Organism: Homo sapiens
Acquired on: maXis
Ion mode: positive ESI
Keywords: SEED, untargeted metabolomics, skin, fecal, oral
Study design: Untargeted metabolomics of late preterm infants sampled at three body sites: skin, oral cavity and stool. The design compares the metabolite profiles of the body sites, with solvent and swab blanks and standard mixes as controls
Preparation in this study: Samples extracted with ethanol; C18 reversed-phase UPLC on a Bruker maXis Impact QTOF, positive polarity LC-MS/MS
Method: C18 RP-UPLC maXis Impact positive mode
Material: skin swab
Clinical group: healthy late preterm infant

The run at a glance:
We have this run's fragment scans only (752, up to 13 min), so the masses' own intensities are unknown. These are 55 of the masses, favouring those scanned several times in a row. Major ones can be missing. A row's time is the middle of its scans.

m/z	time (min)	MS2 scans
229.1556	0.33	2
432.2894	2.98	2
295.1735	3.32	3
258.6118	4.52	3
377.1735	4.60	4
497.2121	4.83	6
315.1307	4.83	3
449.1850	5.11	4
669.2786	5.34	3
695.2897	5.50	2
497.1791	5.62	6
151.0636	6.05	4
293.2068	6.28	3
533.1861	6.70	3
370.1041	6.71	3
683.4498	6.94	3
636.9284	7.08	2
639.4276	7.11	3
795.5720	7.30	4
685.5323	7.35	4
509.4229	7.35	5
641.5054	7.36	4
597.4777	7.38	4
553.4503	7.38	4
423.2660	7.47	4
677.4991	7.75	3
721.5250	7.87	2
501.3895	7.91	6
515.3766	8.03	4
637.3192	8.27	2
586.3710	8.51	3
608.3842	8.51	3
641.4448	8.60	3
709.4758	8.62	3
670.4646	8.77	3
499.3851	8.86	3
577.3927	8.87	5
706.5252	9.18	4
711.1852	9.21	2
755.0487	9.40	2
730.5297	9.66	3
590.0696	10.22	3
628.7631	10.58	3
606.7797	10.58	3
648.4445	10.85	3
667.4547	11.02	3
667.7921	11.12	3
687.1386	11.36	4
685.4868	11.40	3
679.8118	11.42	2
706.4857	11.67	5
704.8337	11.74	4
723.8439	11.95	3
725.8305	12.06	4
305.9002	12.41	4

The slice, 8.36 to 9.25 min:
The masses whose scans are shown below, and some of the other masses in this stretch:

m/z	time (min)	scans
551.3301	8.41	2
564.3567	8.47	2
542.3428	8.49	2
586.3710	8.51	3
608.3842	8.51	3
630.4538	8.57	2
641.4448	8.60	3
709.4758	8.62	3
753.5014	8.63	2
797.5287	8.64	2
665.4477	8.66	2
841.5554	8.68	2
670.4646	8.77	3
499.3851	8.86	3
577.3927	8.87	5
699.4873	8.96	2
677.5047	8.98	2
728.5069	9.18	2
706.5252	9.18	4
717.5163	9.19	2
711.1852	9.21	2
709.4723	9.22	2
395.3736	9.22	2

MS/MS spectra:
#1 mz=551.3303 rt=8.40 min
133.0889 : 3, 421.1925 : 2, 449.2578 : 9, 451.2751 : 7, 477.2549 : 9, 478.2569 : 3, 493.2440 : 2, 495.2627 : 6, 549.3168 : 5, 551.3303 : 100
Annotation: Ion formula probably C33H44FN2O4+. This scan alone may not settle the call.
Assigned peaks:
- 421.1925 = C25H26FN2O3+
- 477.2549 = C29H34FN2O3+ (loss of C4H10O)
- 495.2627 = C29H36FN2O4+ (loss of C4H8)
- 551.3303 = C33H44FN2O4+ (precursor)
Chance of each structure for C33H43FN2O4 [M+H]+:
- Cc1nc2c(cc(C3CCC(C)(C)CC3)n2C)c(-c2cc(F)c3c(c2C)CCCO3)c1C(OC(C)(C)C)C(=O)O: 0.27
- other: 0.73

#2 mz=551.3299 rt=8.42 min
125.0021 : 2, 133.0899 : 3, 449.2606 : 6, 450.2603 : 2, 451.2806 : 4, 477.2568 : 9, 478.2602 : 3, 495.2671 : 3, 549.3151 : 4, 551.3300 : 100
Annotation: Likely formula C33H43FN2O4 ([M+H]+, ion C33H44FN2O4+). This scan alone may not settle the call.
Assigned peaks:
- 477.2568 = C29H34FN2O3+ (loss of C4H10O)
- 495.2671 = C29H36FN2O4+ (loss of C4H8)
- 551.3300 = C33H44FN2O4+ (precursor)
Chance of each structure for C33H43FN2O4 [M+H]+:
- Cc1nc2c(cc(C3CCC(C)(C)CC3)n2C)c(-c2cc(F)c3c(c2C)CCCO3)c1C(OC(C)(C)C)C(=O)O: 0.27
- other: 0.73

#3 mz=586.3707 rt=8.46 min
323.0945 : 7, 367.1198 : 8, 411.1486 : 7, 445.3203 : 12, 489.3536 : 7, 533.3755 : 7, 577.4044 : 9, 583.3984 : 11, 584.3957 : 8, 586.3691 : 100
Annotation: No annotation.

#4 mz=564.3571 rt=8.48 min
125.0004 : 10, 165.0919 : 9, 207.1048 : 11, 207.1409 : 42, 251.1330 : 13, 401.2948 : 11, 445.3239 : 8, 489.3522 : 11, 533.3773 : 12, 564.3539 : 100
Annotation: No annotation.

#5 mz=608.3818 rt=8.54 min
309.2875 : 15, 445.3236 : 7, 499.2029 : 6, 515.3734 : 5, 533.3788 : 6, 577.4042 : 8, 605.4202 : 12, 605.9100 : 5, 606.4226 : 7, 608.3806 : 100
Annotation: No confident match or formula.

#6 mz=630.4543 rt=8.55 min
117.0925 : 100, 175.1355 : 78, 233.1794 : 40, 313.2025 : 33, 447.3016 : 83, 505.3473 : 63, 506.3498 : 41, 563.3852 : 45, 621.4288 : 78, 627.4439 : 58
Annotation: Ion formula C32H65NNaO9+; adduct and structure open. This ion alone may not settle the call.

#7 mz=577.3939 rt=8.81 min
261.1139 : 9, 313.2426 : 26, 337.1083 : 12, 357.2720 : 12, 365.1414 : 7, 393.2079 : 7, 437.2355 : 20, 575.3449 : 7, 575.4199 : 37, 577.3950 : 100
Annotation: Ion formula probably C28H58NaO10+.

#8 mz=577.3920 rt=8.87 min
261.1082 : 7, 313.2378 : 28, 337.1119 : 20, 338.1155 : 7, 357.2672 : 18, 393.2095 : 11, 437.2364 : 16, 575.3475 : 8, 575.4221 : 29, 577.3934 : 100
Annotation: Ion formula probably C28H58NaO10+.
Assigned peaks:
- 337.1119 = C11H22NaO10+
- 393.2095 = C16H34NaO9+
- 437.2364 = C18H38NaO10+
- 577.3934 = C28H58NaO10+ (precursor)
Chance of each structure for C28H58O10 [M+Na]+:
- CCCCCCCCCCOCCOCCOCCOCCOCCOCCOCCOCCOCCO: 0.44
- other: 0.56

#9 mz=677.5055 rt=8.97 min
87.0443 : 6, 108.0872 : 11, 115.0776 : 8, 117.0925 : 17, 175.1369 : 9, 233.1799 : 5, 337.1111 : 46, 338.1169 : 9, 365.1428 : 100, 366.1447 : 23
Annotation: Ion formula probably C37H70N2NaO7+. This scan alone may not settle the call.

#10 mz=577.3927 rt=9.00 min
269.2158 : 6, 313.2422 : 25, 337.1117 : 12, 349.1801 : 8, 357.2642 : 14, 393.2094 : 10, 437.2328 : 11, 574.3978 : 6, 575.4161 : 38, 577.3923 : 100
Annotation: Ion formula probably C28H58NaO10+.

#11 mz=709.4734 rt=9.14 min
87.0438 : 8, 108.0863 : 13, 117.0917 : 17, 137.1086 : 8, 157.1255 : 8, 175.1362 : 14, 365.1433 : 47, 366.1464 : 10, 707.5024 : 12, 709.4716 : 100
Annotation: Small ions: 137.1086 C8H13N2+, 87.0438 C4H7O2+.

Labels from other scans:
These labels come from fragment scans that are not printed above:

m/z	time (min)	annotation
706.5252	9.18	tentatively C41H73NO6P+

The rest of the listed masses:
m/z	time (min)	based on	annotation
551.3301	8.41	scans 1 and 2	probably C33H43FN2O4 [M+H]+
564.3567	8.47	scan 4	unlabelled
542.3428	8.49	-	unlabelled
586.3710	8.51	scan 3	unlabelled
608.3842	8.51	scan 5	unlabelled
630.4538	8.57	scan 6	probably C32H65NNaO9+
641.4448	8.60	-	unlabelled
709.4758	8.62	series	likely a PEG-type polymer or detergent, in a series 44.026 Da apart in neutral mass
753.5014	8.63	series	likely a PEG-type polymer or detergent, in a series 44.026 Da apart in neutral mass
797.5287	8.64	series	likely a PEG-type polymer or detergent, in a series 44.026 Da apart in neutral mass
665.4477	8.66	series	likely a PEG-type polymer or detergent, in a series 44.026 Da apart in neutral mass
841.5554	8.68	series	likely a PEG-type polymer or detergent, in a series 44.026 Da apart in neutral mass
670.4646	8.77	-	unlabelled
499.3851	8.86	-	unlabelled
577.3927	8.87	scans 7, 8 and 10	tentatively C28H58NaO10+
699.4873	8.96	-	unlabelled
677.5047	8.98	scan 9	tentatively C37H70N2NaO7+
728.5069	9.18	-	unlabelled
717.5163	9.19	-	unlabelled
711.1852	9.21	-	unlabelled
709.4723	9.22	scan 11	unlabelled
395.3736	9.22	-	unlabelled